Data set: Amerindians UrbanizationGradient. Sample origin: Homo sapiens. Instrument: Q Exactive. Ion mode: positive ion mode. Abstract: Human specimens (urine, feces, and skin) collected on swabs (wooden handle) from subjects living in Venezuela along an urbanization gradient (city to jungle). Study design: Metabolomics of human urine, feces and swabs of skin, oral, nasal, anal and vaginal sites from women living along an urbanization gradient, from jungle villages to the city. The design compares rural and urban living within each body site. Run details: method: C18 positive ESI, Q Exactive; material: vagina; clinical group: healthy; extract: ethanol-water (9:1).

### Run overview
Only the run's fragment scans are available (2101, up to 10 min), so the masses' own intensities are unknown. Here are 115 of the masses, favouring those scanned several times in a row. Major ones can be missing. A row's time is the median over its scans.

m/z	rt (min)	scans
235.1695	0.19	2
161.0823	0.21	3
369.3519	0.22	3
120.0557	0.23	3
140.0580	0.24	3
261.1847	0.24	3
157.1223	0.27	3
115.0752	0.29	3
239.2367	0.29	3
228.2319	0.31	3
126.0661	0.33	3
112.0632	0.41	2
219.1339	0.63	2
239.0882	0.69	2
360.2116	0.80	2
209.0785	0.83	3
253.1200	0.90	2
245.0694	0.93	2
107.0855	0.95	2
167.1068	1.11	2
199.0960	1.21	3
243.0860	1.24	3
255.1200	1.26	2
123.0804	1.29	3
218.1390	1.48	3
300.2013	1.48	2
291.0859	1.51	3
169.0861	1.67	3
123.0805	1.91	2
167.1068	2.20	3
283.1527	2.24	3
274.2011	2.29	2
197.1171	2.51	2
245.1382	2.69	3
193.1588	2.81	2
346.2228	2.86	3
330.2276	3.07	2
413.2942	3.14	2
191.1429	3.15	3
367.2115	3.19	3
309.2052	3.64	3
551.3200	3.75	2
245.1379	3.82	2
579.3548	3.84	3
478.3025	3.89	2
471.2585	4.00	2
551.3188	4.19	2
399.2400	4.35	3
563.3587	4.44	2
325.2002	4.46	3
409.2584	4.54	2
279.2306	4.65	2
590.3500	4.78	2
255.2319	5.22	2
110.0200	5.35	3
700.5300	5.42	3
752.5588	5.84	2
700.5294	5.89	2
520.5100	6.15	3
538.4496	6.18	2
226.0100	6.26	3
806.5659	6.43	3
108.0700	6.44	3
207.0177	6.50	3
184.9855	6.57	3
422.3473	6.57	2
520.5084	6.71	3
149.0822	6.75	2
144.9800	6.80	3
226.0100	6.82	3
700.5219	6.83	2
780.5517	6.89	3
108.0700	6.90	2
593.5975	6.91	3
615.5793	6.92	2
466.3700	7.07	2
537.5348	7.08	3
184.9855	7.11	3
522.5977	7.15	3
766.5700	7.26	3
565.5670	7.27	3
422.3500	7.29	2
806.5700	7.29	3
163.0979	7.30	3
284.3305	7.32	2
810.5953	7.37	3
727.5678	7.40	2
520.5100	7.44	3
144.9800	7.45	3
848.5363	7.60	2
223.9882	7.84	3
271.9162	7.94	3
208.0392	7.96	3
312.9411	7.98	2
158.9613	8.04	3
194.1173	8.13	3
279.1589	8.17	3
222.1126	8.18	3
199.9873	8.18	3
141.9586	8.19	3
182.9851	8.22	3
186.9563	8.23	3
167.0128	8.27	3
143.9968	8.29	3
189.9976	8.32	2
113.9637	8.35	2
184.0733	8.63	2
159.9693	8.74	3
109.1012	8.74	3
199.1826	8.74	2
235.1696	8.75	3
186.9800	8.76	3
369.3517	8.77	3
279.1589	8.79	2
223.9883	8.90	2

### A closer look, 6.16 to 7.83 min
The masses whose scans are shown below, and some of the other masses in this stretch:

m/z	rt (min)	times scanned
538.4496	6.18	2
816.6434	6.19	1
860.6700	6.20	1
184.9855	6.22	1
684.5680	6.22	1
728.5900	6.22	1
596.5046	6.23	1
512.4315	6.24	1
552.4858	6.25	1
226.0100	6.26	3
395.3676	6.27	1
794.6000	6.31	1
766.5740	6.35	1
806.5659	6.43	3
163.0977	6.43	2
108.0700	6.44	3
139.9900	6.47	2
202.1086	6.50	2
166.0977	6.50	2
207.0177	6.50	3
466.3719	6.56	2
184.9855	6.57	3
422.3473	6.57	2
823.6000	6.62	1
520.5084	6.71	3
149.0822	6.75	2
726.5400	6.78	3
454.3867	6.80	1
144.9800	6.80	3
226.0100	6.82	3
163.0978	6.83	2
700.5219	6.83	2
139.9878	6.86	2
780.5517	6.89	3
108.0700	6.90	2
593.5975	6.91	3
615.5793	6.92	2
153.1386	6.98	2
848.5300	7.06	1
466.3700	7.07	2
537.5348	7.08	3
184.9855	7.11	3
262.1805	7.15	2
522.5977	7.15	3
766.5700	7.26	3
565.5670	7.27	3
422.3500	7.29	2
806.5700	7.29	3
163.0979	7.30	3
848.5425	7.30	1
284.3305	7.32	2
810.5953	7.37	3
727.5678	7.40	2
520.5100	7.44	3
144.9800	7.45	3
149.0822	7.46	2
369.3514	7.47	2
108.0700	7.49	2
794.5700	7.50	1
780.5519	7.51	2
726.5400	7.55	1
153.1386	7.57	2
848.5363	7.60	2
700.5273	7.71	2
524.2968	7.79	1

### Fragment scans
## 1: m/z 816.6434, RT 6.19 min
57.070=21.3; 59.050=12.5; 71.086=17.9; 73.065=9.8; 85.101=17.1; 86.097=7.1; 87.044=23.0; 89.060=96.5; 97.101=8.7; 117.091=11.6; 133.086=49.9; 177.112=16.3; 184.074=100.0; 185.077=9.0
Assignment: Fragment formulas: 184.074 C5H15NO4P+, 87.044 C4H7O2+. Fragments are those of a phosphatidylcholine. Mass fits PC 38:1, C46H90NO8P, as [M+H]+.

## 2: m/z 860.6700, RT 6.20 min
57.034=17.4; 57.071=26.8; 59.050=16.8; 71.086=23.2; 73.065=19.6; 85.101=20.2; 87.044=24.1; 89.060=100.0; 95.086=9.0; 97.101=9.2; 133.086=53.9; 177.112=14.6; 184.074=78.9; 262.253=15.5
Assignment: Fragments with one fitting formula: 89.060 C4H9O2+, 87.044 C4H7O2+, 85.101 C6H13+, 71.086 C5H11+, 57.071 C4H9+. Possible markers: 89.060 (polyethylene glycol unit).

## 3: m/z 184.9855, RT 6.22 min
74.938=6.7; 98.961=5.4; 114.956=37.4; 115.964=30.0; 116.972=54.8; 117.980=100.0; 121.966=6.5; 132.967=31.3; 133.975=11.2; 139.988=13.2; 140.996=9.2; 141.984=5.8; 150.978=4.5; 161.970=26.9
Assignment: Reads as inorganic or metal-containing ion. Estimated probability 0.80.

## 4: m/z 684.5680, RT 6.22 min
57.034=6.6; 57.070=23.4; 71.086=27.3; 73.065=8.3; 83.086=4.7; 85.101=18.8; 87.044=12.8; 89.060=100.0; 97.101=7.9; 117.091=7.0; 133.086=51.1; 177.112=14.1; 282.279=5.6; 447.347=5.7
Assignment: Fragments with one fitting formula: 89.060 C4H9O2+, 87.044 C4H7O2+, 85.101 C6H13+, 71.086 C5H11+, 57.070 C4H9+. Possible markers: 89.060 (polyethylene glycol unit).

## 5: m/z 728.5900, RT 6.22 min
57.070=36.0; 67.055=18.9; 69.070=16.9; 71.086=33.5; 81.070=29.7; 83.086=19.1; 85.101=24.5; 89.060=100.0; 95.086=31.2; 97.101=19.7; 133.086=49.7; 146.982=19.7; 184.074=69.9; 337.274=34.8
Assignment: Fragments with one fitting formula: 95.086 C7H11+, 89.060 C4H9O2+, 81.070 C6H9+, 71.086 C5H11+, 57.070 C4H9+. Possible markers: 89.060 (polyethylene glycol unit).

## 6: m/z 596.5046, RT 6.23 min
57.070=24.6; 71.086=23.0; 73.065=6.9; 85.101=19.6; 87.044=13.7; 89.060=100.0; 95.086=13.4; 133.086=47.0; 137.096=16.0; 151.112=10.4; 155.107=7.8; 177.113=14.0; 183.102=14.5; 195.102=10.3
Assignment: Fragments with one fitting formula: 89.060 C4H9O2+, 87.044 C4H7O2+, 85.101 C6H13+, 71.086 C5H11+, 57.070 C4H9+. Possible markers: 89.060 (polyethylene glycol unit).

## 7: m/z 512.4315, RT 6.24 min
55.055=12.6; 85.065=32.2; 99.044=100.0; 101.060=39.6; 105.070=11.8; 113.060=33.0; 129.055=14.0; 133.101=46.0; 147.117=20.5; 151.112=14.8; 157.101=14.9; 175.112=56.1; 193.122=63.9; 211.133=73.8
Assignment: Fragments: 211.133 C12H19O3+, 193.122 C12H17O2+, 99.044 C5H7O2+. C30H58NO5+; most likely C30H54O5 as [M+NH4]+. No structure assigned. Estimated probability 0.78.

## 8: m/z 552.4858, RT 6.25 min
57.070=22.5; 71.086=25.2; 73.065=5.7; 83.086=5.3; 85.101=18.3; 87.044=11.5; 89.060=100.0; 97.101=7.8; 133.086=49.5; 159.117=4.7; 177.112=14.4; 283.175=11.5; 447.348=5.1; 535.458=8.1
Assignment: Assigned ions: 71.086 C5H11+, 57.070 C4H9+. Tentatively CCCCCCCCCCCCCCCCCCOCCOCCOCCOCCOCCOCCO or a related isomer (C30H62O7, [M+NH4]+). Estimated probability 0.66. Likely class: Organooxygen compounds.

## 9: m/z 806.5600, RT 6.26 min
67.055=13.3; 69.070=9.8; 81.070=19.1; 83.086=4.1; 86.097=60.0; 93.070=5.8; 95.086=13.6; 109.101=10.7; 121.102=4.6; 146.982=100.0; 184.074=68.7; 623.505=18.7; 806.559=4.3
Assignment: Fragments with one fitting formula: 109.101 C8H13+, 95.086 C7H11+, 86.097 C5H12N+, 81.070 C6H9+, 67.055 C5H7+.

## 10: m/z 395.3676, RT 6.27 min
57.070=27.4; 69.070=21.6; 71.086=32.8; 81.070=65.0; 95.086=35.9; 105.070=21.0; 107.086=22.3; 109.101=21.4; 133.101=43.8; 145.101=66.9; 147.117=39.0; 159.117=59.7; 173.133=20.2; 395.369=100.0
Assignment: Assigned product ions: 159.117 C12H15+, 145.101 C11H13+, 81.070 C6H9+. C29H47+; most likely C29H50O2 as [M+H-2H2O]+. No structure assigned. Estimated probability 0.86. Likely class: Steroids and steroid derivatives.

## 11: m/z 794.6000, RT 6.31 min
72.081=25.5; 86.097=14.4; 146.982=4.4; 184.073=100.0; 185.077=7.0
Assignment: C46H85NO7P+; most likely C46H84NO7P as [M+H]+. No structure assigned. Estimated probability 0.94. Likely class: Glycerophospholipids.

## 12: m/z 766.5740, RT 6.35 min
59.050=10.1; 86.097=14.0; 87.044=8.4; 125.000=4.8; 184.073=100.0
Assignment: Ion formula C44H81NO7P+; adduct and structure open. Estimated probability 1.00. Likely class: Glycerophospholipids.

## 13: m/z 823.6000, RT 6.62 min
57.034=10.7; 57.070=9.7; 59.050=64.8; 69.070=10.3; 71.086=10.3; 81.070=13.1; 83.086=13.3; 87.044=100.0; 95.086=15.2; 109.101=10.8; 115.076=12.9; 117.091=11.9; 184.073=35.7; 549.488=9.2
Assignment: Fragments with one fitting formula: 95.086 C7H11+, 87.044 C4H7O2+, 83.086 C6H11+, 81.070 C6H9+, 59.050 C3H7O+.

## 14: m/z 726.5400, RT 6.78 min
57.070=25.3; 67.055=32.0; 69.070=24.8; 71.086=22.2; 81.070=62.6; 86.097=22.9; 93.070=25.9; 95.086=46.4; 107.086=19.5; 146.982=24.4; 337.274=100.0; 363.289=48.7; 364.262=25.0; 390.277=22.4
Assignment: Assigned ions: 337.274 C21H37O3+, 81.070 C6H9+. Ion formula C41H77NO7P+; adduct and structure open. Estimated probability 1.00.

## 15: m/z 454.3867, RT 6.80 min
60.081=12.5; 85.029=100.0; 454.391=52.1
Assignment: Ion formula C27H52NO4+; adduct and structure open. Estimated probability 1.00.

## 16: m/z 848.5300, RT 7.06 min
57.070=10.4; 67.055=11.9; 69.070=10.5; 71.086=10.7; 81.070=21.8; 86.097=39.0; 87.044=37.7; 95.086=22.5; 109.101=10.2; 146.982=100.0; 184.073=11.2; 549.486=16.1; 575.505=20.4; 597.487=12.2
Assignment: Fragments with one fitting formula: 95.086 C7H11+, 87.044 C4H7O2+, 86.097 C5H12N+, 81.070 C6H9+, 67.055 C5H7+.

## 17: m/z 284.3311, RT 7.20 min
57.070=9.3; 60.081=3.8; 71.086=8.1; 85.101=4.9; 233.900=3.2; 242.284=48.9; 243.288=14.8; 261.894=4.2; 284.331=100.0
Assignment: Ion formula C19H42N+; adduct and structure open. Estimated probability 1.00.

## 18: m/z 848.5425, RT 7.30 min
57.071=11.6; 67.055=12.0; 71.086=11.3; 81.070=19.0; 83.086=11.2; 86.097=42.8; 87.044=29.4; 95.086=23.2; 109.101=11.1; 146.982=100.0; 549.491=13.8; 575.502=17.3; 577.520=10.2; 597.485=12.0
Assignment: Fragments with one fitting formula: 95.086 C7H11+, 87.044 C4H7O2+, 86.097 C5H12N+, 81.070 C6H9+, 67.055 C5H7+.

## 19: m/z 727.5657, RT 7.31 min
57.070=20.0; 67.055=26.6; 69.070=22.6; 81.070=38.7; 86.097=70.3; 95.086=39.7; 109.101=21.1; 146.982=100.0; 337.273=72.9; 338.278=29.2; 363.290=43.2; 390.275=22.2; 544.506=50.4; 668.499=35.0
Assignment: Fragments with one fitting formula: 95.086 C7H11+, 86.097 C5H12N+, 81.070 C6H9+, 69.070 C5H9+, 67.055 C5H7+. Possible markers: 86.097 (leucine or isoleucine immonium).

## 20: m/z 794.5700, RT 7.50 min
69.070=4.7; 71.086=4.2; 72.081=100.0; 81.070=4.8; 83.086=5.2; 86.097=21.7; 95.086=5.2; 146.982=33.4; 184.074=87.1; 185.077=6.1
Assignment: Fragment formulas: 184.074 C5H15NO4P+, 95.086 C7H11+, 86.097 C5H12N+, 83.086 C6H11+, 81.070 C6H9+, 72.081 C4H10N+. Best ion formula, uncertain: C45H81NO8P+.

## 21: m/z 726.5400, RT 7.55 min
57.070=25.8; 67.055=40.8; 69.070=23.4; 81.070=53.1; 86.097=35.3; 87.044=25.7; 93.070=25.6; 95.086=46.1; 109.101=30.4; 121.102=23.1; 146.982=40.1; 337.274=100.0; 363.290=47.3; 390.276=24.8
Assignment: Assigned product ions: 363.290 C23H39O3+, 337.274 C21H37O3+, 95.086 C7H11+, 86.097 C5H12N+, 81.070 C6H9+, 67.055 C5H7+. [M+H]+ of PE O-36:4, C41H76NO7P. Estimated probability 0.91.

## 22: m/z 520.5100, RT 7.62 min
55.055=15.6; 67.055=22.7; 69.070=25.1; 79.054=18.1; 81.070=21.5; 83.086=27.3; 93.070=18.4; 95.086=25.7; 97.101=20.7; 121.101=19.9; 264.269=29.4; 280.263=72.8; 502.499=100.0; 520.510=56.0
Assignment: Assigned product ions: 502.499 C34H64NO+, 280.263 C18H34NO+, 264.269 C18H34N+. C34H66NO2+; most likely C34H67NO3 as [M+H-H2O]+. No structure assigned. Estimated probability 0.91. Likely class: Sphingolipids.

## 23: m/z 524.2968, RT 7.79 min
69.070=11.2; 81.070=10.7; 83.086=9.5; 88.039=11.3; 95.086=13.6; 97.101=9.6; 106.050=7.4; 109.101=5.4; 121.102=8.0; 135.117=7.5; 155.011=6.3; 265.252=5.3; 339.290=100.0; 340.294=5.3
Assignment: Fragments: 339.290 C21H39O3+, 106.050 C3H8NO3+, 88.039 C3H6NO2+, 81.070 C6H9+. Tentative: LPS 18:1 (C24H46NO9P, [M+H]+). Class: lysophosphatidylserine.

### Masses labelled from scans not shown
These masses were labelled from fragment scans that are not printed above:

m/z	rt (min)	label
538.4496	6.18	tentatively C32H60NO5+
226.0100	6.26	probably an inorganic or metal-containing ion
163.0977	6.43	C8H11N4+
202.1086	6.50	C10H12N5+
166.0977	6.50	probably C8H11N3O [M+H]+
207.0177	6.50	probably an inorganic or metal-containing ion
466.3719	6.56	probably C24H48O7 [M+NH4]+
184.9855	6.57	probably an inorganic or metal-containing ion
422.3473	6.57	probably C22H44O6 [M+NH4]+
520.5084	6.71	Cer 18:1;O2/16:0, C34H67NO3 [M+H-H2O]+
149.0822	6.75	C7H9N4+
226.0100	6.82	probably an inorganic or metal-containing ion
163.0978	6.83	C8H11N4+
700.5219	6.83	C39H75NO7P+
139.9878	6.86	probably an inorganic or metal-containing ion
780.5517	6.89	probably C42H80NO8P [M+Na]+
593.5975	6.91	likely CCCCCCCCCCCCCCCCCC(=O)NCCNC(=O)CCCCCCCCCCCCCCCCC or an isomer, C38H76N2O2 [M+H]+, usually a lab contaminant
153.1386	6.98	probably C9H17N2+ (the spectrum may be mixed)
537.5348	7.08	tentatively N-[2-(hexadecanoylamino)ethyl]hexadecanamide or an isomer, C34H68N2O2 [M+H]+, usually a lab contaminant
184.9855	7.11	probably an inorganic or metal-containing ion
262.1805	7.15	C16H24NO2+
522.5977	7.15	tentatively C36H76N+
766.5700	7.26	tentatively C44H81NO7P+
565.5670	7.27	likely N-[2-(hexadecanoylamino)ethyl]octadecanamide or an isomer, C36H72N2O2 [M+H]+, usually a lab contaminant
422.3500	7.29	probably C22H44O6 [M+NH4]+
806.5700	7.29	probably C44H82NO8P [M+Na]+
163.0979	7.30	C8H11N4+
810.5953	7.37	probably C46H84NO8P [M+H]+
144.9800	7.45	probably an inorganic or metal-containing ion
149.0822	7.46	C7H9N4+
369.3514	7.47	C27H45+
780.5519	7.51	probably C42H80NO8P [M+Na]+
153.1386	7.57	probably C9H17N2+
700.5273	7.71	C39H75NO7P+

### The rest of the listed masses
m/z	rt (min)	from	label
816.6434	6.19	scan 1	PC 38:1, C46H90NO8P [M+H]+
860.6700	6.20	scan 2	unassigned
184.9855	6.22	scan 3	probably an inorganic or metal-containing ion
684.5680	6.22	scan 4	unassigned
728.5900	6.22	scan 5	unassigned
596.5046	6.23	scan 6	unassigned
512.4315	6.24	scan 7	probably C30H54O5 [M+NH4]+
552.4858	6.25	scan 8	tentatively CCCCCCCCCCCCCCCCCCOCCOCCOCCOCCOCCOCCO or an isomer, C30H62O7 [M+NH4]+, usually a lab contaminant
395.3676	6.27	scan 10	probably C29H50O2 [M+H-2H2O]+
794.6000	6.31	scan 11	probably C46H84NO7P [M+H]+
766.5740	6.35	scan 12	C44H81NO7P+
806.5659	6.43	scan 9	unassigned
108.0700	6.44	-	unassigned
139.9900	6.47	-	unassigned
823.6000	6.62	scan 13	unassigned
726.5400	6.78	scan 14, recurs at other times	C41H77NO7P+ (perhaps background, or a peak's tail)
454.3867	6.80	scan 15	C27H52NO4+
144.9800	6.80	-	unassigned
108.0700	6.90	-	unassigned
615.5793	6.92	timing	probably [M+Na]+ of the molecule that gives 593.5975 (C38H76N2O2), usually a lab contaminant
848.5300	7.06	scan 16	unassigned
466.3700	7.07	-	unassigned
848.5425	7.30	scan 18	unassigned
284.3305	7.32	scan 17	C19H42N+
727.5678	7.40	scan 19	unassigned
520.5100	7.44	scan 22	probably C34H67NO3 [M+H-H2O]+
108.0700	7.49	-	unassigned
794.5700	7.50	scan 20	tentatively C45H81NO8P+
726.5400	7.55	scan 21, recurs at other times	PE O-36:4, C41H76NO7P [M+H]+ (perhaps background, or a peak's tail)
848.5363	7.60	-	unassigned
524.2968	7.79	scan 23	tentatively LPS 18:1 or an isomer, C24H46NO9P [M+H]+

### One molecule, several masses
- At 6.91 min, 2 masses probably come from one molecule, likely CCCCCCCCCCCCCCCCCC(=O)NCCNC(=O)CCCCCCCCCCCCCCCCC or an isomer (C38H76N2O2), usually a lab contaminant: 593.5975 [M+H]+ and 615.5793 [M+Na]+.